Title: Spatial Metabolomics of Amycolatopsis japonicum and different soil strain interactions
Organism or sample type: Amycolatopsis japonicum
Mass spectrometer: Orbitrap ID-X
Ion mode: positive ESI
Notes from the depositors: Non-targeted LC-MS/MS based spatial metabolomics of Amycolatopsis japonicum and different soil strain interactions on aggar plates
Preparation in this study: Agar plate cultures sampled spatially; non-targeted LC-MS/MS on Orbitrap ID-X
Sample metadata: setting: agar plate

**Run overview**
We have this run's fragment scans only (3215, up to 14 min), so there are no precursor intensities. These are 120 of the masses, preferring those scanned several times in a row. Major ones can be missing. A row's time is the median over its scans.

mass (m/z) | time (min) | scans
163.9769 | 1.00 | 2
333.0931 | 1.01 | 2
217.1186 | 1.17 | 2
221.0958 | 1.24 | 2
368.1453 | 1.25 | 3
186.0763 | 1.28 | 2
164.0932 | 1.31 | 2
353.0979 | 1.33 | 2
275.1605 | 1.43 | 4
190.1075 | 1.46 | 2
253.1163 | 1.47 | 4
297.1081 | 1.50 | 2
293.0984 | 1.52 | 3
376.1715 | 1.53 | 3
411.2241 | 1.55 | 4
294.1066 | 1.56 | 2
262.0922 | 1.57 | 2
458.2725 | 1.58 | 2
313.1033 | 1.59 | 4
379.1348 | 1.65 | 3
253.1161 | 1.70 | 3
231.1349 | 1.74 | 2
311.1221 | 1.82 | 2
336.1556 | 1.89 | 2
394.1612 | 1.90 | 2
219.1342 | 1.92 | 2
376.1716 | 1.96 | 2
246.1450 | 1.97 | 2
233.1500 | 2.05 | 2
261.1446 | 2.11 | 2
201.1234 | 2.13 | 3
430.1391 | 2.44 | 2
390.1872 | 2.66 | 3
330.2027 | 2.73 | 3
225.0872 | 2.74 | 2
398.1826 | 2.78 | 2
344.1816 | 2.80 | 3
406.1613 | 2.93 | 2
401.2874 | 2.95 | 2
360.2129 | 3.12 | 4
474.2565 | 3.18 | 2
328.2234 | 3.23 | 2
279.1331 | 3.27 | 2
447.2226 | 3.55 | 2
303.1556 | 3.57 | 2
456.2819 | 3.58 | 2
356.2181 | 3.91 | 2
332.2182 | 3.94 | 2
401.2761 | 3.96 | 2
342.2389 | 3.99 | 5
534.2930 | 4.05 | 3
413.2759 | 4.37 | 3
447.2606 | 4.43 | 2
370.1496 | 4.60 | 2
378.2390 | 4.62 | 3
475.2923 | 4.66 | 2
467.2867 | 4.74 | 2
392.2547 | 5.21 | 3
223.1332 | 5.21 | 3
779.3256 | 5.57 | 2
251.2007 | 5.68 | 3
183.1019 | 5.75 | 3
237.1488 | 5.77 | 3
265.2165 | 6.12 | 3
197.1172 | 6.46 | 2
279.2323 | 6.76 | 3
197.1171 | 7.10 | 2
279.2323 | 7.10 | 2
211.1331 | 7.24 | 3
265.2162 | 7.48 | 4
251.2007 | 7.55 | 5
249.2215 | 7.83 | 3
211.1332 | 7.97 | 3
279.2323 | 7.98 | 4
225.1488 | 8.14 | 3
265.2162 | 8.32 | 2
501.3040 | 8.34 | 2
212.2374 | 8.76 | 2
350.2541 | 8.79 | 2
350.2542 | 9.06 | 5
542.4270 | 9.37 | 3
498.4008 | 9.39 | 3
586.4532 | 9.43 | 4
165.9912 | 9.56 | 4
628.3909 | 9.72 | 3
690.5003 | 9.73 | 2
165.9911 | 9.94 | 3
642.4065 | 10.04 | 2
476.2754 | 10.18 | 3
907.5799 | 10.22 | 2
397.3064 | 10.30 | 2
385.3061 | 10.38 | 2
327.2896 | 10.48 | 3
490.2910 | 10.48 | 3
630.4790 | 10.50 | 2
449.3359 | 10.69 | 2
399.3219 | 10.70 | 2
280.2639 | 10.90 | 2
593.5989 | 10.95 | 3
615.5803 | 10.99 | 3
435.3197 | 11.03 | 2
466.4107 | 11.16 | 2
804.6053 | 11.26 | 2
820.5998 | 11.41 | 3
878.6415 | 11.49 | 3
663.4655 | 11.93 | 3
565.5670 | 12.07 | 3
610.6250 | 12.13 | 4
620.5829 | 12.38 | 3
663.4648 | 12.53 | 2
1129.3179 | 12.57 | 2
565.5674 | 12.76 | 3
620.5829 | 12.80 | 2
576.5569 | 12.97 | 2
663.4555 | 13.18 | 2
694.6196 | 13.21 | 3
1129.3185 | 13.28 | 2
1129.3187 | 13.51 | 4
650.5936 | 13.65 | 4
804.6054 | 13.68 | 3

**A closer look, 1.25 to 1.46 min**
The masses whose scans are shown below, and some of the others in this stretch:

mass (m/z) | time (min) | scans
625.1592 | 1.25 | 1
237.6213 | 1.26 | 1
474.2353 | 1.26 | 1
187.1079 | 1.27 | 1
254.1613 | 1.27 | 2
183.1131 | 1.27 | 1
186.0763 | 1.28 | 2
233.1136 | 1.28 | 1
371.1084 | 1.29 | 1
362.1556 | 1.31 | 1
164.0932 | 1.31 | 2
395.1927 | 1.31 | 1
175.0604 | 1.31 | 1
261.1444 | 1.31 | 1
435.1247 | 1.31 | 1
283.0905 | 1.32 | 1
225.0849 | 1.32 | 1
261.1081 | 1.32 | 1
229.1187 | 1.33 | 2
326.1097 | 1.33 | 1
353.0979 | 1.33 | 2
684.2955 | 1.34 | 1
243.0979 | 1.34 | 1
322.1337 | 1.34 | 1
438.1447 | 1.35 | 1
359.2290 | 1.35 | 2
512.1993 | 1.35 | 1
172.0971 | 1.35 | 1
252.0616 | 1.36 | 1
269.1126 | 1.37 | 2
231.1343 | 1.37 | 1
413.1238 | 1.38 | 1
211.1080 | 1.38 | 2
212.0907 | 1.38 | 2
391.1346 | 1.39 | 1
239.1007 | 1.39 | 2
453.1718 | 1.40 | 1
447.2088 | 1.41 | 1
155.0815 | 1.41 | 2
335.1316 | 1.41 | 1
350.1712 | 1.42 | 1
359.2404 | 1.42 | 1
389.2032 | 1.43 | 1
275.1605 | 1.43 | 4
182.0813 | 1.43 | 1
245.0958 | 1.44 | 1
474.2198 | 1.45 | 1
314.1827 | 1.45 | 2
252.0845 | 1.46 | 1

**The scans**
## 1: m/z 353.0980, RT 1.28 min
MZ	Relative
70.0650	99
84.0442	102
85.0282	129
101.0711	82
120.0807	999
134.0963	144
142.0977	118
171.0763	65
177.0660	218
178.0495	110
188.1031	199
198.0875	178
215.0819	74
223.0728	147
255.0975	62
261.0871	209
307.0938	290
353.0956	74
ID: Best ion formula, uncertain: C15H17N2O8+. This scan alone may not settle the call. (p = 0.88).
Peaks:
70.0650 C4H8N+
84.0442 C4H6NO+
85.0282 C4H5O2+
101.0711 C4H9N2O+
120.0807 C8H10N+
134.0963 C9H12N+
171.0763 C7H11N2O3+
177.0660 C9H9N2O2+
178.0495 C9H8NO3+
215.0819 C12H11N2O2+
255.0975 C11H15N2O5+ (loss of C4H2O3)
261.0871 C13H13N2O4+ (loss of C2H4O4)
353.0956 C15H17N2O8+ (precursor)

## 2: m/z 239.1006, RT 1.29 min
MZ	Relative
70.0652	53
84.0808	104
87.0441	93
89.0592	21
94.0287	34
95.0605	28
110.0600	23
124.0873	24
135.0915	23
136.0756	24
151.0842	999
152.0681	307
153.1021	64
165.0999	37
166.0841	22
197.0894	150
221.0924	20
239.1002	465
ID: [M+Na]+ of C9H16N2O4, probably 2,5-Bis(acetylamino)pentanoic acid, CC(=O)NCCCC(NC(C)=O)C(=O)O. (p = 0.71). Class: Carboxylic acids and derivatives.
Peaks:
70.0652 C4H8N+
84.0808 C5H10N+
87.0441 C4H7O2+
151.0842 C6H12N2NaO+ (loss of C3H4O3)
152.0681 C6H11NNaO2+ (loss of C3H5NO2)
153.1021 C8H13N2O+ (loss of CH3NaO3)
197.0894 C7H14N2NaO3+ (loss of C2H2O)
239.1002 C9H16N2NaO4+ (precursor)
Ranked candidates for C9H16N2O4 [M+Na]+:
2,5-Bis(acetylamino)pentanoic acid, CC(=O)NCCCC(NC(C)=O)C(=O)O (0.71)
none of these (0.29)

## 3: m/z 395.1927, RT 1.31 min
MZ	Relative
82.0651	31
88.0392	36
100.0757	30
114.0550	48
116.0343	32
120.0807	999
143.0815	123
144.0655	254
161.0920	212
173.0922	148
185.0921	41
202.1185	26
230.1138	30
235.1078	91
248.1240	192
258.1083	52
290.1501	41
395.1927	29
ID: C18H27N4O6+; most likely C18H26N4O6 as [M+H]+. No structure assigned. (p = 0.98). Class: Carboxylic acids and derivatives.
Peaks:
114.0550 C5H8NO2+
120.0807 C8H10N+
143.0815 C6H11N2O2+
144.0655 C6H10NO3+
161.0920 C6H13N2O3+
173.0922 C7H13N2O3+
185.0921 C8H13N2O3+
235.1078 C12H15N2O3+
248.1240 C9H18N3O5+
258.1083 C10H16N3O5+
290.1501 C15H20N3O3+
395.1927 C18H27N4O6+ (precursor)

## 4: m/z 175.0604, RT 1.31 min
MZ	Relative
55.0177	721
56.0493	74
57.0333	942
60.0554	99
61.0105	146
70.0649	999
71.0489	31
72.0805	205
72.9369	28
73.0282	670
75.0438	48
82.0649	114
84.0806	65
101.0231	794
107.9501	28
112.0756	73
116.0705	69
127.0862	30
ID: Low-mass fragments fit 112.0756 C6H10NO+, 101.0231 C4H5O3+, 82.0649 C5H8N+, 73.0282 C3H5O2+, 70.0649 C4H8N+, 57.0333 C3H5O+, 56.0493 C3H6N+, 55.0177 C3H3O+.

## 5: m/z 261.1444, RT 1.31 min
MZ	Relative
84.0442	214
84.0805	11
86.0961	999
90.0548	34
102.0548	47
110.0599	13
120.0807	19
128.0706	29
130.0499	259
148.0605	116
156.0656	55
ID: Likely Leu-Glu, CC(C)CC(N)C(=O)NC(CCC(=O)O)C(=O)O or a close isomer (C11H20N2O5, [M+H]+). (p = 0.88). Class: Carboxylic acids and derivatives.
Peaks:
84.0442 C4H6NO+
86.0961 C5H12N+
102.0548 C4H8NO2+
130.0499 C5H8NO3+
148.0605 C5H10NO4+
156.0656 C7H10NO3+

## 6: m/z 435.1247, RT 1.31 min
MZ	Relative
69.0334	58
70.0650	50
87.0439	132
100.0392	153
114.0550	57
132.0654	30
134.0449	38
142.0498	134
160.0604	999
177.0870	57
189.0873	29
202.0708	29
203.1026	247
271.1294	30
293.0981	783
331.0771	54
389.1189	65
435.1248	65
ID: Best ion formula, uncertain: C16H23N2O12+. (p = 0.51). Class: Carboxylic acids and derivatives.
Peaks:
69.0334 C4H5O+
70.0650 C4H8N+
87.0439 C4H7O2+
100.0392 C4H6NO2+
114.0550 C5H8NO2+
142.0498 C6H8NO3+
160.0604 C6H10NO4+
177.0870 C6H13N2O4+
203.1026 C8H15N2O4+
293.0981 C10H17N2O8+
331.0771 C12H15N2O9+
389.1189 C15H21N2O10+ (loss of CH2O2)
435.1248 C16H23N2O12+ (precursor)

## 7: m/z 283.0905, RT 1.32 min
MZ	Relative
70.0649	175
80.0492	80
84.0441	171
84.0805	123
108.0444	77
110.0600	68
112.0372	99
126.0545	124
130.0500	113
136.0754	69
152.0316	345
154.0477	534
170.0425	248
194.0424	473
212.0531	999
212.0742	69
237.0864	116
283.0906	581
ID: C10H16N2NaO6+; most likely C10H16N2O6 as [M+Na]+. No structure assigned. (p = 0.91). Class: Carboxylic acids and derivatives. Another ion of the same compound would help confirm this.
Peaks:
70.0649 C4H8N+
80.0492 C5H6N+
84.0441 C4H6NO+
84.0805 C5H10N+
108.0444 C6H6NO+
110.0600 C6H8NO+
112.0372 C3H7NNaO2+
126.0545 C6H8NO2+
130.0500 C5H8NO3+
136.0754 C8H10NO+
152.0316 C5H7NNaO3+
154.0477 C5H9NNaO3+
170.0425 C5H9NNaO4+
194.0424 C7H9NNaO4+ (loss of C3H7NO2)
212.0531 C7H11NNaO5+ (loss of C3H5NO)
283.0906 C10H16N2NaO6+ (precursor)

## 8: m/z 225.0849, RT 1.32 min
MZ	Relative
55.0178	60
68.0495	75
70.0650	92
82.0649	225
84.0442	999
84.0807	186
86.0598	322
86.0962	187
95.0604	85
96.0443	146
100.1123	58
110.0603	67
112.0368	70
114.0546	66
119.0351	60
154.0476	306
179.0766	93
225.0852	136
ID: C8H14N2NaO4+; most likely C8H14N2O4 as [M+Na]+. No structure assigned. (p = 0.92).
Peaks:
55.0178 C3H3O+
68.0495 C4H6N+
70.0650 C4H8N+
82.0649 C5H8N+
84.0442 C4H6NO+
84.0807 C5H10N+
86.0598 C4H8NO+
86.0962 C5H12N+
95.0604 C5H7N2+
96.0443 C5H6NO+
100.1123 C6H14N+
110.0603 C6H8NO+
112.0368 C3H7NNaO2+
114.0546 C5H8NO2+
154.0476 C5H9NNaO3+ (loss of C3H5NO)
225.0852 C8H14N2NaO4+ (precursor)
Ranked candidates for C8H14N2O4 [M+Na]+:
Hydroxyprolyl-Alanine, CC(NC(=O)C1CC(O)CN1)C(=O)O (0.41)
2-[[(2S)-2-acetamidopropanoyl]amino]propanoic acid, CC(=O)NC(C)C(=O)NC(C)C(=O)O (0.04)
none of these (0.55)

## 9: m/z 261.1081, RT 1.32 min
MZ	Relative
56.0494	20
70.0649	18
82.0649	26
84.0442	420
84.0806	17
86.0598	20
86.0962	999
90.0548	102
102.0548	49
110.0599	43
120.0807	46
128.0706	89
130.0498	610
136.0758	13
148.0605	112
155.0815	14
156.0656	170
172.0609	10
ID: Elutes with scan 7, and the two masses fit one molecule, C10H16N2O6, as [M+Na]+ there and [M+H]+ here. The ion is then C10H17N2O6+.
Peaks:
84.0442 C4H6NO+
86.0962 C5H12N+
90.0548 C3H8NO2+
102.0548 C4H8NO2+
110.0599 C6H8NO+
120.0807 C8H10N+
128.0706 C6H10NO2+
130.0498 C5H8NO3+
148.0605 C5H10NO4+
156.0656 C7H10NO3+
Ranked candidates for C10H16N2O6 [M+H]+:
CC(=O)NC(CCC(=O)NC(C)C(=O)O)C(=O)O (in silico) (0.18)
none of these (0.82)

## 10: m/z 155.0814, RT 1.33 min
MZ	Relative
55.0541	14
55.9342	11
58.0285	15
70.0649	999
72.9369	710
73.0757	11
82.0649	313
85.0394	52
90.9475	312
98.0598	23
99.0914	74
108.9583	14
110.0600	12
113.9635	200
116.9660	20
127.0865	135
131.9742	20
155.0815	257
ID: Likely Cyclo-prolylglycine, O=C1NCC(=O)N2CCCC12 or a close isomer (C7H10N2O2, [M+H]+). (p = 0.81). Class: Carboxylic acids and derivatives.
Peaks:
70.0649 C4H8N+ (loss of C3H3NO2)
82.0649 C5H8N+ (loss of C2H3NO2)
85.0394 C3H5N2O+ (loss of C4H6O)
99.0914 C5H11N2+ (loss of C2O2)
127.0865 C6H11N2O+ (loss of CO)
155.0815 C7H11N2O2+ (precursor)

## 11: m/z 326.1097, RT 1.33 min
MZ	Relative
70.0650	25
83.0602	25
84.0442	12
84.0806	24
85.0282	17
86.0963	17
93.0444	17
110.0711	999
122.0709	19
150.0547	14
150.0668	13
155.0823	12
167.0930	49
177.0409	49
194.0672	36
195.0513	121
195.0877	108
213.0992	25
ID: Best ion formula, uncertain: C12H16N5O6+. This scan alone may not settle the call. (p = 0.77).
Peaks:
110.0711 C5H8N3+
167.0930 C7H11N4O+
177.0409 C7H5N4O2+
195.0513 C7H7N4O3+
195.0877 C8H11N4O2+

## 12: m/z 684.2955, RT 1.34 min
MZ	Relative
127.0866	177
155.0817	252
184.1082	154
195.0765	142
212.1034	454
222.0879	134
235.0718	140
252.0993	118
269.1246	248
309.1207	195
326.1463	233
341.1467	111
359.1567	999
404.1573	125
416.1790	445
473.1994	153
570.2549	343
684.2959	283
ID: Best ion formula, uncertain: C27H42N9O12+. (p = 0.51).
Peaks:
127.0866 C6H11N2O+
155.0817 C7H11N2O2+
184.1082 C8H14N3O2+
195.0765 C9H11N2O3+
212.1034 C9H14N3O3+
222.0879 C10H12N3O3+
252.0993 C12H10N7+
309.1207 C14H13N8O+
404.1573 C18H22N5O6+
473.1994 C18H29N6O9+
684.2959 C27H42N9O12+ (precursor)

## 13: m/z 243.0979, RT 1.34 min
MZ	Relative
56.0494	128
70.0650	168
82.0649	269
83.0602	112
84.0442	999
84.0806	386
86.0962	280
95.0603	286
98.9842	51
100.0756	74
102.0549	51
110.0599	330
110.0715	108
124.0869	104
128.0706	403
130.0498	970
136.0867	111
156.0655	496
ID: Appears at about the same time as scan 7, and together they fit one molecule, C10H16N2O6, as [M+Na]+ there and [M+H-H2O]+ here. That would make the ion C10H15N2O5+.
Peaks:
56.0494 C3H6N+
70.0650 C4H8N+
82.0649 C5H8N+
83.0602 C4H7N2+
84.0442 C4H6NO+
84.0806 C5H10N+
86.0962 C5H12N+
95.0603 C5H7N2+
100.0756 C5H10NO+
102.0549 C4H8NO2+
110.0599 C6H8NO+
128.0706 C6H10NO2+
130.0498 C5H8NO3+
156.0655 C7H10NO3+ (loss of C3H5NO2)

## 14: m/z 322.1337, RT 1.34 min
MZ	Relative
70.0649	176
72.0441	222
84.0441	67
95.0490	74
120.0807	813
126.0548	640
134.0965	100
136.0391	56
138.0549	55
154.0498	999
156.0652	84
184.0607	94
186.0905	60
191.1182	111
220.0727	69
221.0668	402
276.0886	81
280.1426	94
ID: Low-mass fragments fit 138.0549 C7H8NO2+, 134.0965 C9H12N+, 126.0548 C6H8NO2+, 120.0807 C8H10N+, 95.0490 C6H7O+, 84.0441 C4H6NO+, 72.0441 C3H6NO+, 70.0649 C4H8N+.

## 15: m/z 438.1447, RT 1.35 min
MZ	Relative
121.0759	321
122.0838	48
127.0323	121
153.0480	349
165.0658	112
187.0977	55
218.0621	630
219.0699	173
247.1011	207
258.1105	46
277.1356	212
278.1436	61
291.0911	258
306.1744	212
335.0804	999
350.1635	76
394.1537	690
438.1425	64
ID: Neutral losses: CO2 to 394.1537. Low-mass fragments fit 121.0759 C7H9N2+. Formula candidates: C18H24N5O6S+ 0.40.

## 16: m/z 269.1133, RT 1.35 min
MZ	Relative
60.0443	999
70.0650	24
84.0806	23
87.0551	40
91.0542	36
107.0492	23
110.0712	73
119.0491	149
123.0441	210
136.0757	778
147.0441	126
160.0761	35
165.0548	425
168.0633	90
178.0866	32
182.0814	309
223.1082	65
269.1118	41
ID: Neutral formula C12H16N2O5 ([M+H]+); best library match Ser-Tyr, SMILES NC(CO)C(=O)NC(Cc1ccc(O)cc1)C(=O)O. Compound class: Carboxylic acids and derivatives.
Peaks:
60.0443 C2H6NO+
87.0551 C3H7N2O+
119.0491 C8H7O+
123.0441 C7H7O2+
136.0757 C8H10NO+ tyrosine immonium
147.0441 C9H7O2+
160.0761 C10H10NO+
165.0548 C9H9O3+ from *C(Cc1ccc(O)cc1)C(=O)O
178.0866 C10H12NO2+ (loss of C2H5NO3)
182.0814 C9H12NO3+ from *NC(Cc1ccc(O)cc1)C(=O)O
223.1082 C11H15N2O3+ (loss of CH2O2)
269.1118 C12H17N2O5+ (precursor)

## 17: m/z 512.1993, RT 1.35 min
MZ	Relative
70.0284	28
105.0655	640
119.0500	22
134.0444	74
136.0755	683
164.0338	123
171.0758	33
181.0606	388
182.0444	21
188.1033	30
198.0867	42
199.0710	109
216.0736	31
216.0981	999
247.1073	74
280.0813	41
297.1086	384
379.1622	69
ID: C21H30N5O10+; most likely C21H29N5O10 as [M+H]+. No structure assigned. (p = 0.99). Class: Polypeptides.
Peaks:
105.0655 C3H9N2O2+
134.0444 C4H8NO4+
136.0755 C8H10NO+
164.0338 C8H6NO3+
181.0606 C8H9N2O3+
198.0867 C8H12N3O3+
199.0710 C8H11N2O4+
216.0981 C8H14N3O4+
247.1073 C13H15N2O3+
280.0813 C13H14NO6+
297.1086 C13H17N2O6+
Ranked candidates for C21H29N5O10 [M+H]+:
NC(=O)CCC(NC(=O)C(N)CO)C(=O)NC(Cc1ccc(O)cc1)C(=O)NC(CC(=O)O)C(=O)O (in silico) (0.19)
none of these (0.81)

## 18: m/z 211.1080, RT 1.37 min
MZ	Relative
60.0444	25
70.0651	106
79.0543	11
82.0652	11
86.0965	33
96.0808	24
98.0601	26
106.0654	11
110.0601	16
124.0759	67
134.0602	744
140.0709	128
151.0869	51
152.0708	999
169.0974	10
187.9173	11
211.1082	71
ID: Tentatively CC(=O)NCc1c(CO)cnc(C)c1O (C10H14N2O3, [M+H]+). (p = 0.64). Class: Pyridines and derivatives.
Peaks:
70.0651 C4H8N+
124.0759 C7H10NO+ (loss of C3H5NO2)
134.0602 C8H8NO+ (loss of C2H7NO2)
140.0709 C7H10NO2+ (loss of C3H5NO)
151.0869 C8H11N2O+ (loss of C2H4O2)
152.0708 C8H10NO2+ (loss of C2H5NO)
211.1082 C10H15N2O3+ (precursor)
Ranked candidates for C10H14N2O3 [M+H]+:
CC(=O)NCc1c(CO)cnc(C)c1O (0.64)
CC(=O)NCc1c(C)cc(C)n(O)c1=O (0.04)
CC(=O)OCc1cnc(C)c(O)c1CN (0.04)
none of these (0.28)

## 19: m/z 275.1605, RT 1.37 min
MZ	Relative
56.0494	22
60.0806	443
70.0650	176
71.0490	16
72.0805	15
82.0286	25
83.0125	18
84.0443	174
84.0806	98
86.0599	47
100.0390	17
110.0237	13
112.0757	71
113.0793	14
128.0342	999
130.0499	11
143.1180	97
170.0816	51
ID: Best ion formula, uncertain: C12H23N2O5+. (p = 0.81).
Peaks:
60.0806 C3H10N+
70.0650 C4H8N+
84.0443 C4H6NO+
84.0806 C5H10N+
86.0599 C4H8NO+
112.0757 C6H10NO+
128.0342 C5H6NO3+
143.1180 C7H15N2O+
170.0816 C8H12NO3+

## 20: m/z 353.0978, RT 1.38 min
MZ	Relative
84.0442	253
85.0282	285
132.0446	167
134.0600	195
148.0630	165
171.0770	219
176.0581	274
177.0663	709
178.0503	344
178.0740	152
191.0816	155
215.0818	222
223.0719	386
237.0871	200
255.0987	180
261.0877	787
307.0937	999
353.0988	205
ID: Ion formula C15H17N2O8+; adduct and structure open. (p = 0.92).
Peaks:
84.0442 C4H6NO+
85.0282 C4H5O2+
132.0446 C8H6NO+
134.0600 C8H8NO+
148.0630 C8H8N2O+•
171.0770 C7H11N2O3+
176.0581 C9H8N2O2+•
177.0663 C9H9N2O2+
178.0503 C9H8NO3+
178.0740 C9H10N2O2+•
191.0816 C10H11N2O2+
215.0818 C12H11N2O2+
223.0719 C10H11N2O4+
237.0871 C11H13N2O4+
261.0877 C13H13N2O4+ (loss of C2H4O4)
353.0988 C15H17N2O8+ (precursor)

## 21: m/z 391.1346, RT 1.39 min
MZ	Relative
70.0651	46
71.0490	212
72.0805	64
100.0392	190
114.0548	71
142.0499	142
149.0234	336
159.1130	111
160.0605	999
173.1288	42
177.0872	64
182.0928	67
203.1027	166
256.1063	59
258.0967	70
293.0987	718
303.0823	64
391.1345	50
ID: Best ion formula, uncertain: C15H23N2O10+. (p = 0.51).
Peaks:
70.0651 C4H8N+
71.0490 C4H7O+
72.0805 C4H10N+
100.0392 C4H6NO2+
114.0548 C5H8NO2+
142.0499 C6H8NO3+
149.0234 C8H5O3+
159.1130 C7H15N2O2+
160.0605 C6H10NO4+
173.1288 C8H17N2O2+
177.0872 C6H13N2O4+
203.1027 C8H15N2O4+
258.0967 C11H16NO6+
293.0987 C10H17N2O8+ (loss of C5H6O2)
303.0823 C11H15N2O8+ (loss of C4H8O2)
391.1345 C15H23N2O10+ (precursor)

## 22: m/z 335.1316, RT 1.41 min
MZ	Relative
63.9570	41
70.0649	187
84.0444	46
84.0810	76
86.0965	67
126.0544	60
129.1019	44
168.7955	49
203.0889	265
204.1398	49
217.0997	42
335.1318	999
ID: Neutral losses: C5H8O4 to 203.0889. Low-mass fragments fit 129.1019 C6H13N2O+, 86.0965 C5H12N+, 84.0810 C5H10N+, 84.0444 C4H6NO+, 70.0649 C4H8N+.

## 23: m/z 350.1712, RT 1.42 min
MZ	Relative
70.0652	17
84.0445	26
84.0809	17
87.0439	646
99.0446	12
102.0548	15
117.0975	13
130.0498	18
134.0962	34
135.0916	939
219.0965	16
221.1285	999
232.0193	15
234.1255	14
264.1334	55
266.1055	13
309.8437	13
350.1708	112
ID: Neutral losses: C5H7NO3 to 221.1285. Formula candidates: C17H24N3O5+ 0.89. If right, neutral C17H23N3O5, [M+H]+. Assuming C17H24N3O5+: fragment formulas: 264.1334 C13H18N3O3+, 221.1285 C12H17N2O2+, 135.0916 C8H11N2+, 87.0439 C4H7O2+.

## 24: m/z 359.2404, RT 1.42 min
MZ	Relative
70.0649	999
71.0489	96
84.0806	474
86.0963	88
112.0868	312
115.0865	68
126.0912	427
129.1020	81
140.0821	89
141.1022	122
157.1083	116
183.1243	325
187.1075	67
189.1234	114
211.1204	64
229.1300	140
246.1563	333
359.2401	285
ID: Tentatively Arg-Ala-Ile, CCC(C)C(NC(=O)C(C)NC(=O)C(N)CCCN=C(N)N)C(=O)O or a related isomer (C15H30N6O4, [M+H]+). (p = 0.51). Class: Polypeptides.
Peaks:
70.0649 C4H8N+
71.0489 C4H7O+
84.0806 C5H10N+
86.0963 C5H12N+
112.0868 C5H10N3+
115.0865 C5H11N2O+
126.0912 C7H12NO+
129.1020 C6H13N2O+
140.0821 C6H10N3O+
141.1022 C7H13N2O+
157.1083 C6H13N4O+
183.1243 C8H15N4O+
187.1075 C8H15N2O3+
189.1234 C8H17N2O3+
229.1300 C9H17N4O3+
246.1563 C9H20N5O3+
359.2401 C15H31N6O4+ (precursor)
Ranked candidates for C15H30N6O4 [M+H]+:
Arg-Ala-Ile, CCC(C)C(NC(=O)C(C)NC(=O)C(N)CCCN=C(N)N)C(=O)O (0.27)
Arg-Ala-Leu, CC(C)CC(NC(=O)C(C)NC(=O)C(N)CCCN=C(N)N)C(=O)O (0.04)
none of these (0.69)

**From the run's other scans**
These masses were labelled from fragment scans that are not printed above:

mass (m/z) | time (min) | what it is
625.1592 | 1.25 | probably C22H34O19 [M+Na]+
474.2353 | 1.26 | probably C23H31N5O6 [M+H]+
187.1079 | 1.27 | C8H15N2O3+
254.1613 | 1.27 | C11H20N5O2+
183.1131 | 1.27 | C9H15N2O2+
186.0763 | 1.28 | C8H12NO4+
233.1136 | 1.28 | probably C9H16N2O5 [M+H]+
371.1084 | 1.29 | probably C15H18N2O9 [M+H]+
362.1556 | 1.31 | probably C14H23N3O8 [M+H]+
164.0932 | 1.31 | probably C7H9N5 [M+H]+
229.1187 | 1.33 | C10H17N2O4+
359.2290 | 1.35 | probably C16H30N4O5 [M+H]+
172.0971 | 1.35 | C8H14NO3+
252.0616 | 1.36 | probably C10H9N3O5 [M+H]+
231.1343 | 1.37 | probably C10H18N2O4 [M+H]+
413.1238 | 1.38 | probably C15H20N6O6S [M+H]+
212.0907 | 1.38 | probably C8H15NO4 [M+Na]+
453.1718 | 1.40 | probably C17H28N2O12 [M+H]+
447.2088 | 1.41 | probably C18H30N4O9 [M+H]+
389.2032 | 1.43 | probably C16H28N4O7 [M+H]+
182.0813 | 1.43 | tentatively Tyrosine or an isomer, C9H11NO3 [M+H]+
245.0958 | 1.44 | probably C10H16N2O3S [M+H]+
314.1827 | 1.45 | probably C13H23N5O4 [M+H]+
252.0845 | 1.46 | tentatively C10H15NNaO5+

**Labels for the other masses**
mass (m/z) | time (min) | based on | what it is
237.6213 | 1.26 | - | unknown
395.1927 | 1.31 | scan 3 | probably C18H26N4O6 [M+H]+
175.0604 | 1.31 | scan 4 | unknown
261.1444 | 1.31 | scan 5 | likely Leu-Glu or an isomer, C11H20N2O5 [M+H]+
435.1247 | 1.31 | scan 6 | tentatively C16H23N2O12+
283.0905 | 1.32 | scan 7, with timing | probably [M+Na]+ of the molecule that gives 261.1081 (C10H16N2O6)
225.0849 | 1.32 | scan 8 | probably C8H14N2O4 [M+Na]+
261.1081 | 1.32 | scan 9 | probably C10H16N2O6 [M+H]+
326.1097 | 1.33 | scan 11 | tentatively C12H16N5O6+
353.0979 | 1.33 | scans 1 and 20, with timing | probably [M+H-H2O]+ of the molecule that gives 371.1084 (C15H18N2O9)
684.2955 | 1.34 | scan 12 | tentatively C27H42N9O12+
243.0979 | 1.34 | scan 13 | C10H15N2O5+
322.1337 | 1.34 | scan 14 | unknown
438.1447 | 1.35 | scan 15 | unknown
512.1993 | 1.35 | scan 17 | probably C21H29N5O10 [M+H]+
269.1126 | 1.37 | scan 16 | putatively Ser-Tyr, C12H16N2O5 [M+H]+
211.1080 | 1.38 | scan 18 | tentatively CC(=O)NCc1c(CO)cnc(C)c1O, C10H14N2O3 [M+H]+
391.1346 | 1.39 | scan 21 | tentatively C15H23N2O10+
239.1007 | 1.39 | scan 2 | likely 2,5-Bis(acetylamino)pentanoic acid, C9H16N2O4 [M+Na]+
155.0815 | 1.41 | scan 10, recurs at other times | likely Cyclo-prolylglycine or an isomer, C7H10N2O2 [M+H]+ (perhaps background, or a peak's tail)
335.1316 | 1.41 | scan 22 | unknown
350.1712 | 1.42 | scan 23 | unknown
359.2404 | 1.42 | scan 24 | tentatively Arg-Ala-Ile or an isomer, C15H30N6O4 [M+H]+
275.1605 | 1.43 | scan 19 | tentatively C12H23N2O5+
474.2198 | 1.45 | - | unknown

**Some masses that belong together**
- At 1.29 min, 2 masses probably come from one molecule, C15H18N2O9: 371.1084 [M+H]+ and 353.0979 [M+H-H2O]+.
- At 1.32 min, 2 masses probably come from one molecule, C10H16N2O6: 261.1081 [M+H]+ and 283.0905 [M+Na]+.